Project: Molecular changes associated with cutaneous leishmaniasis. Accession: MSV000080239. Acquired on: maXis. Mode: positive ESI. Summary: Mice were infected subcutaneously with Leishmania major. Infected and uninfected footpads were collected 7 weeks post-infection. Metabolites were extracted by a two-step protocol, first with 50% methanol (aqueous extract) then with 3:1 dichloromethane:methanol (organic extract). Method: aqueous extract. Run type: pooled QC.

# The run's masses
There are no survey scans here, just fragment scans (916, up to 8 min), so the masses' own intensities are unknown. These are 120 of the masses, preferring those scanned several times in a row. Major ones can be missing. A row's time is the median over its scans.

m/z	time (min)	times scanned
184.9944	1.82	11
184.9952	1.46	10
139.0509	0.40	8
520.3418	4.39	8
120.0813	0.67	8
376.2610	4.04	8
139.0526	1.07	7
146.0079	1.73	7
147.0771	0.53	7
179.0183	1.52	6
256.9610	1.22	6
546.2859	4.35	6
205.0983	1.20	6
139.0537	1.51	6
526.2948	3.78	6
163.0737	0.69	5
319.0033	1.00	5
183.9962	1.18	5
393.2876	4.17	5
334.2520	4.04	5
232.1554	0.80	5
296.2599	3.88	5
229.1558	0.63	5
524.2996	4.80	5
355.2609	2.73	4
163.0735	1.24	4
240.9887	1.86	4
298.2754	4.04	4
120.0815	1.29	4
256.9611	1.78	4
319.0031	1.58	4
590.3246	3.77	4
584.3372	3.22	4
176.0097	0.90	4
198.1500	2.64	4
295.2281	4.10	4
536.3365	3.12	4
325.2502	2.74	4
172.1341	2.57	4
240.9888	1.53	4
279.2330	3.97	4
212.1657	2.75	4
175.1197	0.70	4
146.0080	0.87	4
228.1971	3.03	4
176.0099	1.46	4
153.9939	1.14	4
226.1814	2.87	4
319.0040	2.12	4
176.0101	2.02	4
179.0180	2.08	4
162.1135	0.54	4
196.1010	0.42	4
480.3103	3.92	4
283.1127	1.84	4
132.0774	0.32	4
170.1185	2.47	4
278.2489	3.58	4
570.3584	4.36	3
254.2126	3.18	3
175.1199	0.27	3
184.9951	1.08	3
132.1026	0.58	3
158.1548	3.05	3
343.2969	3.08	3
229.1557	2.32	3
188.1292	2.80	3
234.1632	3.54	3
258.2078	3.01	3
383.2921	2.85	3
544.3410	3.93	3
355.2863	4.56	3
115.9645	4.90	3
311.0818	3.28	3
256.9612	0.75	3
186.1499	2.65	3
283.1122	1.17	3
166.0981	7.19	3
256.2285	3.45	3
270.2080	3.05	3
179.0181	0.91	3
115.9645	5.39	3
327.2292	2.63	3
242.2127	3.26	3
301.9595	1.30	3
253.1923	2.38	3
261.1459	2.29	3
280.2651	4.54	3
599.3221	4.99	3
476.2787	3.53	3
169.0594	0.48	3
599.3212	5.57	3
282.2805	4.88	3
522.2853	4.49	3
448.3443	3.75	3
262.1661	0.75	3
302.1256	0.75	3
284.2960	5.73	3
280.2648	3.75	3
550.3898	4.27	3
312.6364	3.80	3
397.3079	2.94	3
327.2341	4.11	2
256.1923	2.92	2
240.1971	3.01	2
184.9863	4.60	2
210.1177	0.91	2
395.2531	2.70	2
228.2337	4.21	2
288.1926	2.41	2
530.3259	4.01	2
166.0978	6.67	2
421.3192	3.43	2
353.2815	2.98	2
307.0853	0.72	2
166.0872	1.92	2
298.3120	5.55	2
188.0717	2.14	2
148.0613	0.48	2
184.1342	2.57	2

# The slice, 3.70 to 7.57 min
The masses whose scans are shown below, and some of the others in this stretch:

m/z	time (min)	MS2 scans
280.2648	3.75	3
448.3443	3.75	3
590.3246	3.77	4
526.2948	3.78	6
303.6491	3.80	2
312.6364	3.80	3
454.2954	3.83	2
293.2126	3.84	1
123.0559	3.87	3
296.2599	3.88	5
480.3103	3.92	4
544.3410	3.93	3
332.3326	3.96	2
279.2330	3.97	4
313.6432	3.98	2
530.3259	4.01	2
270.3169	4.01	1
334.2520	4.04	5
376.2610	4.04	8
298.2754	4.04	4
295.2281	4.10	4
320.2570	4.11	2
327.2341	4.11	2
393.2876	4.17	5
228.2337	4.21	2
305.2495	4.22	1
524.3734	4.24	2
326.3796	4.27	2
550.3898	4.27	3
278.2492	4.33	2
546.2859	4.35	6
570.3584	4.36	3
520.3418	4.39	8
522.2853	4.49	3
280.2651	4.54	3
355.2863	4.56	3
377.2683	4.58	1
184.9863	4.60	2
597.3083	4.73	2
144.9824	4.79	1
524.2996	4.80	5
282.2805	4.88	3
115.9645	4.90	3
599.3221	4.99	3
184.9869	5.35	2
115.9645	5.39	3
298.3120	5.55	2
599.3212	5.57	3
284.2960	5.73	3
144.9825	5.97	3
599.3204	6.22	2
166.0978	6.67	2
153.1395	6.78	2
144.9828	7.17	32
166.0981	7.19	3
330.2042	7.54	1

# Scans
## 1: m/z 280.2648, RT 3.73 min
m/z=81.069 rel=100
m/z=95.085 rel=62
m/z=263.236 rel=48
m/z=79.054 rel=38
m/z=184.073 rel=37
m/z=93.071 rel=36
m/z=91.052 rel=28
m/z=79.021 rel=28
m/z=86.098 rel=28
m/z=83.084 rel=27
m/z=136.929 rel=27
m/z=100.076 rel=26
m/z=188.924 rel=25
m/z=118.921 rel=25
Losses from the precursor: NH3 to 263.236. By mass alone: 100.076 C5H10NO+, 79.054 C6H7+. No confident formula. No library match.

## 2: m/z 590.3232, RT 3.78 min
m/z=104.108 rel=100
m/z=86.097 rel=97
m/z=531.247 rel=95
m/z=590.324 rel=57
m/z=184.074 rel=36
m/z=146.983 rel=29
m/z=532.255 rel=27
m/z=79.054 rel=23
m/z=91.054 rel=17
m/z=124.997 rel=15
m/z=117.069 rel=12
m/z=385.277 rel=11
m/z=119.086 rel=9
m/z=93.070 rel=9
Losses from the precursor: C3H9N to 531.247. Tentatively the lipid LPC 22:6 (C30H50NO7P, [M+Na]+).

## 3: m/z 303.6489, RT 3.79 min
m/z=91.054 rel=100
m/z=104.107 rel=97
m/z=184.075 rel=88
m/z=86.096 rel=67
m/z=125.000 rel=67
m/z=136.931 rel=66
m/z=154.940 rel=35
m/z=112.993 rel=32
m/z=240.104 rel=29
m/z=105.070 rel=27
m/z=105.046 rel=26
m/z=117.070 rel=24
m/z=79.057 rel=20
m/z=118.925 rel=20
By mass alone: 91.054 C7H7+, 86.096 C5H12N+. Often a marker: 91.054 (benzyl or tropylium); isomers are possible. No confident formula. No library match.

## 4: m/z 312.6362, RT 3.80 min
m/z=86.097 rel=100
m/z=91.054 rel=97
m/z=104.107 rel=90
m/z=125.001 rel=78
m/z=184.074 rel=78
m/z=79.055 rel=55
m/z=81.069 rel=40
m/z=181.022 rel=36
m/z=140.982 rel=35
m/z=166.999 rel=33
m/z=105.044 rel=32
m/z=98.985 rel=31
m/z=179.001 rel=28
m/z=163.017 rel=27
By mass alone: 105.044 C6H5N2+, 104.107 C5H14NO+, 91.054 C7H7+, 86.097 C5H12N+. Often a marker: 104.107 (choline), 91.054 (benzyl or tropylium); isomers are possible. No confident formula. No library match.

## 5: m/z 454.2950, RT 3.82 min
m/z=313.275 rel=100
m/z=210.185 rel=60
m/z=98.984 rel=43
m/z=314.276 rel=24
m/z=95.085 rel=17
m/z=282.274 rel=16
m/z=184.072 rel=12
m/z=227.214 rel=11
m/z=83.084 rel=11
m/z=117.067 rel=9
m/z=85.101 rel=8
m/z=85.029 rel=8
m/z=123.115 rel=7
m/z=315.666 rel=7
The ion is C21H45NO7P+.

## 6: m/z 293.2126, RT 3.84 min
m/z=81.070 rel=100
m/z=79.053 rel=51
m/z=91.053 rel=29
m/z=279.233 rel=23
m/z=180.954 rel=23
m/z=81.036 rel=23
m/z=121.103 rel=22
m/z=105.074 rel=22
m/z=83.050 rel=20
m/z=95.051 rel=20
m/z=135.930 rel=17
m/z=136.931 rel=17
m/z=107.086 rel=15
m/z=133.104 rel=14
Best ion formula, uncertain: C18H29O3+.

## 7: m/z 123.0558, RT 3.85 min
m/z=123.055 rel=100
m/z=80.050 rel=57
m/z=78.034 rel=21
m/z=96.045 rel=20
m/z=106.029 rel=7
Losses from the precursor: NH3 to 106.029, HCN to 96.045, HNCO to 80.050, CH3NO to 78.034. Likely Nicotinamide, NC(=O)c1cccnc1 (C6H6N2O, [M+H]+). Likely class: Pyridines and derivatives.
Candidates for C6H6N2O [M+H]+, with the chance of each:
  Nicotinamide, NC(=O)c1cccnc1 (0.89)
  something else (0.11)

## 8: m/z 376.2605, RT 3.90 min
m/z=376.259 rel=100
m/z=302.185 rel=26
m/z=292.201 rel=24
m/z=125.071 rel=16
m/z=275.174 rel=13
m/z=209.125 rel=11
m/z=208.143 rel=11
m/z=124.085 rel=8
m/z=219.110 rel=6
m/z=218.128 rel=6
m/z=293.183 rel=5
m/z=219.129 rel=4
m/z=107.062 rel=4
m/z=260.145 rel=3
Likely formula C21H33N3O3 ([M+H]+, ion C21H34N3O3+).

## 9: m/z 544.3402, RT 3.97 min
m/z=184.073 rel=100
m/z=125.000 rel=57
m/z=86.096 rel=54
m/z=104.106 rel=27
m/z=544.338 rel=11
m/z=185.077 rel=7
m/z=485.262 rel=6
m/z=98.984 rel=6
Tentatively the lipid LPC 20:4 (C28H50NO7P, [M+H]+).

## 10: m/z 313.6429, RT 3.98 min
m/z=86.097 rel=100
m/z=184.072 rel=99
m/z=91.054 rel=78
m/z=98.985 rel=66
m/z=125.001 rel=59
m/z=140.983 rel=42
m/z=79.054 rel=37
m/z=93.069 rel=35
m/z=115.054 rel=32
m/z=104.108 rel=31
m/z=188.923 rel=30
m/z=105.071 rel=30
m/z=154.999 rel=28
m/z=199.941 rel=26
By mass alone: 93.069 C7H9+, 91.054 C7H7+, 86.097 C5H12N+, 79.054 C6H7+. Often a marker: 91.054 (benzyl or tropylium); isomers are possible. No confident formula. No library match.

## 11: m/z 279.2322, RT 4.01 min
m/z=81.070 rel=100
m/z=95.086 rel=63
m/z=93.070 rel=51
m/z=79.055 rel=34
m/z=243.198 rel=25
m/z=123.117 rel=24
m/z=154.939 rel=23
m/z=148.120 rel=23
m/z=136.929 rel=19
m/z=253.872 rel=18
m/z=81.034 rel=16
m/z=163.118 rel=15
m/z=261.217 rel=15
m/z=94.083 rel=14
By mass alone: 123.117 C9H15+, 95.086 C7H11+, 93.070 C7H9+, 81.070 C6H9+, 81.034 C5H5O+. No confident formula. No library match.

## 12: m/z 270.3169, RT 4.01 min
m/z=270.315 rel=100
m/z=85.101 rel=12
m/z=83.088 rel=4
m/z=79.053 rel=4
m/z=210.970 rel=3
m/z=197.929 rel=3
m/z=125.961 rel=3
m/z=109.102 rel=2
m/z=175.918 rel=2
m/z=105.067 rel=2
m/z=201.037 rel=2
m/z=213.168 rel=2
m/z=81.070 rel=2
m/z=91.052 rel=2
The ion is C18H40N+.

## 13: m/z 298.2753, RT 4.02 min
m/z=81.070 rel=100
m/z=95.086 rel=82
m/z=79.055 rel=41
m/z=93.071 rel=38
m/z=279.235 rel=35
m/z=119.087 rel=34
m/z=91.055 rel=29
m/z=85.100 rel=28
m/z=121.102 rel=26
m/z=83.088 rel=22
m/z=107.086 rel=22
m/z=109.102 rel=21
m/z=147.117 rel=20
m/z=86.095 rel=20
The ion is C18H36NO2+.

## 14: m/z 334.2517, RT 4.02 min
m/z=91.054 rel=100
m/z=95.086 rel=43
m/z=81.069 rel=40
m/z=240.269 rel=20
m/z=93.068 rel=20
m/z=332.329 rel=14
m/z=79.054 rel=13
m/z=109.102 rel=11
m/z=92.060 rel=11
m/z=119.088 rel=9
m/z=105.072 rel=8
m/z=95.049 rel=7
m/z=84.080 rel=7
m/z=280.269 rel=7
By mass alone: 95.086 C7H11+, 95.049 C6H7O+, 91.054 C7H7+, 81.069 C6H9+, 79.054 C6H7+. Often a marker: 91.054 (benzyl or tropylium); isomers are possible. No confident formula. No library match.

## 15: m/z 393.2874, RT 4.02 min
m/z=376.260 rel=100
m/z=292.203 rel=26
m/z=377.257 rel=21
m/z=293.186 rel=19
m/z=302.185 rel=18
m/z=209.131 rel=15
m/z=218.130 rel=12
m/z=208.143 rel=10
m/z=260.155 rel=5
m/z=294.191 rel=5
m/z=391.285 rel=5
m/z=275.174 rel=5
Tentatively CC(C)(C)C(=O)Nc1cc(NC(=O)C(C)(C)C)cc(NC(=O)C(C)(C)C)c1 (C21H33N3O3, [M+NH4]+). Likely class: Benzene and substituted derivatives.
Candidates for C21H33N3O3 [M+NH4]+, with the chance of each:
  CC(C)(C)C(=O)Nc1cc(NC(=O)C(C)(C)C)cc(NC(=O)C(C)(C)C)c1 (0.62)
  N-[3,5-bis(2-methylbutanoylamino)phenyl]-2-methylbutanamide, CCC(C)C(=O)Nc1cc(NC(=O)C(C)CC)cc(NC(=O)C(C)CC)c1 (0.05)
  something else (0.33)

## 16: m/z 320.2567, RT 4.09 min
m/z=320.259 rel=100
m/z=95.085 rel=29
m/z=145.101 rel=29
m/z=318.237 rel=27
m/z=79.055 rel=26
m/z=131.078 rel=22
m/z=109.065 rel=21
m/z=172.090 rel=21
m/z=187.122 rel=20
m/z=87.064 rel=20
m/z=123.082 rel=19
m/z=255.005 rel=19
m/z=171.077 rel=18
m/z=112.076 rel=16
By mass alone: 112.076 C6H10NO+, 109.065 C7H9O+, 95.085 C7H11+. No confident formula. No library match.

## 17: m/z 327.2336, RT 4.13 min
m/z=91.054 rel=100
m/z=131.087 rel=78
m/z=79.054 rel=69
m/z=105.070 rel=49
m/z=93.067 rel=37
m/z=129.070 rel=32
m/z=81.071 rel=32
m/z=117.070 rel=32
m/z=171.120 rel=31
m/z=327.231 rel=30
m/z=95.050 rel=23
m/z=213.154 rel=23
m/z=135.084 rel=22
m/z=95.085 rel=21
The ion is C22H31O2+.

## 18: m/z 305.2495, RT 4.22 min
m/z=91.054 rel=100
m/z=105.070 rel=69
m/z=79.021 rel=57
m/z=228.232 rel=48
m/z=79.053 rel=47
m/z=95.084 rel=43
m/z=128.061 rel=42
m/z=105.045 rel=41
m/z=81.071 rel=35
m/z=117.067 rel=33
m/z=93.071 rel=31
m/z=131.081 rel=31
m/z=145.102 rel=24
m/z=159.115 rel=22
The ion is C20H33O2+.

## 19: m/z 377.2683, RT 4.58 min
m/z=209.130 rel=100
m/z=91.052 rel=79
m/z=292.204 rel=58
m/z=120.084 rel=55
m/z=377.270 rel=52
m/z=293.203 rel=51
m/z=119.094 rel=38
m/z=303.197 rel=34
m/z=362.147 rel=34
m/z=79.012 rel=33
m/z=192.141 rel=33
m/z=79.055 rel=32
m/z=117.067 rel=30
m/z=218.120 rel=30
The ion is C21H38NaO4+. This ion alone may not settle the call.

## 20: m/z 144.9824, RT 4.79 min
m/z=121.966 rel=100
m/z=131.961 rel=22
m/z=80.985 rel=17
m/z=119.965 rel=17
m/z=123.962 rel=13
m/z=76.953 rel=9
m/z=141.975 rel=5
Reads as inorganic or metal-containing ion.

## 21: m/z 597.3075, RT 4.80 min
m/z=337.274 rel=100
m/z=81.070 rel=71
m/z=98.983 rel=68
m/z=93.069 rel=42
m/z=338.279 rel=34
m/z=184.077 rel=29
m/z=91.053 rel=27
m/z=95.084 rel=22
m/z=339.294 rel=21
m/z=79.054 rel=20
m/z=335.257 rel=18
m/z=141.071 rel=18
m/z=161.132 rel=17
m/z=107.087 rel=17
Tentatively the lipid LPI 18:2 (C27H49O12P, [M+H]+). This scan alone may not settle the call.

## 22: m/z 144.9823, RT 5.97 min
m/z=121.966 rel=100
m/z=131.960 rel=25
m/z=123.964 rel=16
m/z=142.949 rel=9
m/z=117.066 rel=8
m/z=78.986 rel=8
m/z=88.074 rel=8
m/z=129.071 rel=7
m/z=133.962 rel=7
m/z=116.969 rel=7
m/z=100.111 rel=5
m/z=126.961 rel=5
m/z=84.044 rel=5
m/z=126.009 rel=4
Reads as inorganic or metal-containing ion.

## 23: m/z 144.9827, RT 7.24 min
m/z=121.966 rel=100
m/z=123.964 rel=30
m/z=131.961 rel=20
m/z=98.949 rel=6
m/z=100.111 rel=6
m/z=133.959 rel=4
Reads as inorganic or metal-containing ion.

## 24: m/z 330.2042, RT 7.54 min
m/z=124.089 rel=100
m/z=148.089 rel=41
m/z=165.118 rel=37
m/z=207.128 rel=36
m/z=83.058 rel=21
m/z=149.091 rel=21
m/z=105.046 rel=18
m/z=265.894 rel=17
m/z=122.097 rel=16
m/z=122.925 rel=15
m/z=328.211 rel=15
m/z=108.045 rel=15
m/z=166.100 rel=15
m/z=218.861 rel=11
By mass alone: 122.097 C8H12N+, 108.045 C6H6NO+. No confident formula. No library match.

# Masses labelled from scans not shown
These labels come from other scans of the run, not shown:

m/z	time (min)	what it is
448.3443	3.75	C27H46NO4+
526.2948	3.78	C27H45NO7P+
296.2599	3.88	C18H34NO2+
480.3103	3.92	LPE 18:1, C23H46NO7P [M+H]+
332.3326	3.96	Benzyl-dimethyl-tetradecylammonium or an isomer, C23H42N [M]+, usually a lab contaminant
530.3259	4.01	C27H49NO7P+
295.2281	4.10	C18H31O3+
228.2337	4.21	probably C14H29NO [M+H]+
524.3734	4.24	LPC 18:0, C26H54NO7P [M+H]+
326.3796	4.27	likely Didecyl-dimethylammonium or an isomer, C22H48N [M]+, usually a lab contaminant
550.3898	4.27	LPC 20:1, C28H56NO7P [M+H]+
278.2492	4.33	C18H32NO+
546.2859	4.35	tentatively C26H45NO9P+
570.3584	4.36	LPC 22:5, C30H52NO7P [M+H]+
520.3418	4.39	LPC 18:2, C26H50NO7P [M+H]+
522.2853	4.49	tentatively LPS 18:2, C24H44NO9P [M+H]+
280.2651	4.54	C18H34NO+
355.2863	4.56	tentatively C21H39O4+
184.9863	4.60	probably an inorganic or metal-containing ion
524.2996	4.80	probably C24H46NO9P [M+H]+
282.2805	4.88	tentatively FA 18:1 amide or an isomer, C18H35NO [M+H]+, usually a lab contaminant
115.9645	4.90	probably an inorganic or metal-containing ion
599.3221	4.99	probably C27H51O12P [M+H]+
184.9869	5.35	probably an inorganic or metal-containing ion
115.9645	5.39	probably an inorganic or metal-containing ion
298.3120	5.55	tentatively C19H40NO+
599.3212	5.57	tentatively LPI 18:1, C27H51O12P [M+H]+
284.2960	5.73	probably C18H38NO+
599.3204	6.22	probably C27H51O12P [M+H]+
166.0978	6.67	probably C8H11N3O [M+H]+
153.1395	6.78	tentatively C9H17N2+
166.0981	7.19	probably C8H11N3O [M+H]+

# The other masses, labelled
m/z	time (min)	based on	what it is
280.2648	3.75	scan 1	unknown
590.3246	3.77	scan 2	tentatively LPC 22:6, C30H50NO7P [M+Na]+
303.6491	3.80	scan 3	unknown
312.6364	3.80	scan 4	unknown
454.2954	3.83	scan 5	probably C21H45NO7P+
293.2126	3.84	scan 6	tentatively C18H29O3+
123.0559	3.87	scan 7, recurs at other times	likely Nicotinamide, C6H6N2O [M+H]+ (perhaps background, or a peak's tail)
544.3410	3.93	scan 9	tentatively LPC 20:4, C28H50NO7P [M+H]+
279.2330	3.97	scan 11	unknown
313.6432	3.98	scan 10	unknown
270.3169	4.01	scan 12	probably C18H40N+
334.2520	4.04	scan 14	unknown
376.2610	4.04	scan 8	probably C21H33N3O3 [M+H]+
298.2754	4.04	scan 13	probably C18H36NO2+
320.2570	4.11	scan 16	unknown
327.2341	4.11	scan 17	probably C22H31O2+
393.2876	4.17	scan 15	tentatively CC(C)(C)C(=O)Nc1cc(NC(=O)C(C)(C)C)cc(NC(=O)C(C)(C)C)c1, C21H33N3O3 [M+NH4]+, usually a lab contaminant
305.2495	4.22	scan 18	probably C20H33O2+
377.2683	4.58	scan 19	probably C21H38NaO4+
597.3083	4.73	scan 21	tentatively LPI 18:2, C27H49O12P [M+H]+
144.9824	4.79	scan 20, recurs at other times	probably an inorganic or metal-containing ion (perhaps background, or a peak's tail)
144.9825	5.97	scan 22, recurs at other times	probably an inorganic or metal-containing ion (perhaps background, or a peak's tail)
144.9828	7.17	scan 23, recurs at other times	probably an inorganic or metal-containing ion (perhaps background, or a peak's tail)
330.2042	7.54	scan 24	unknown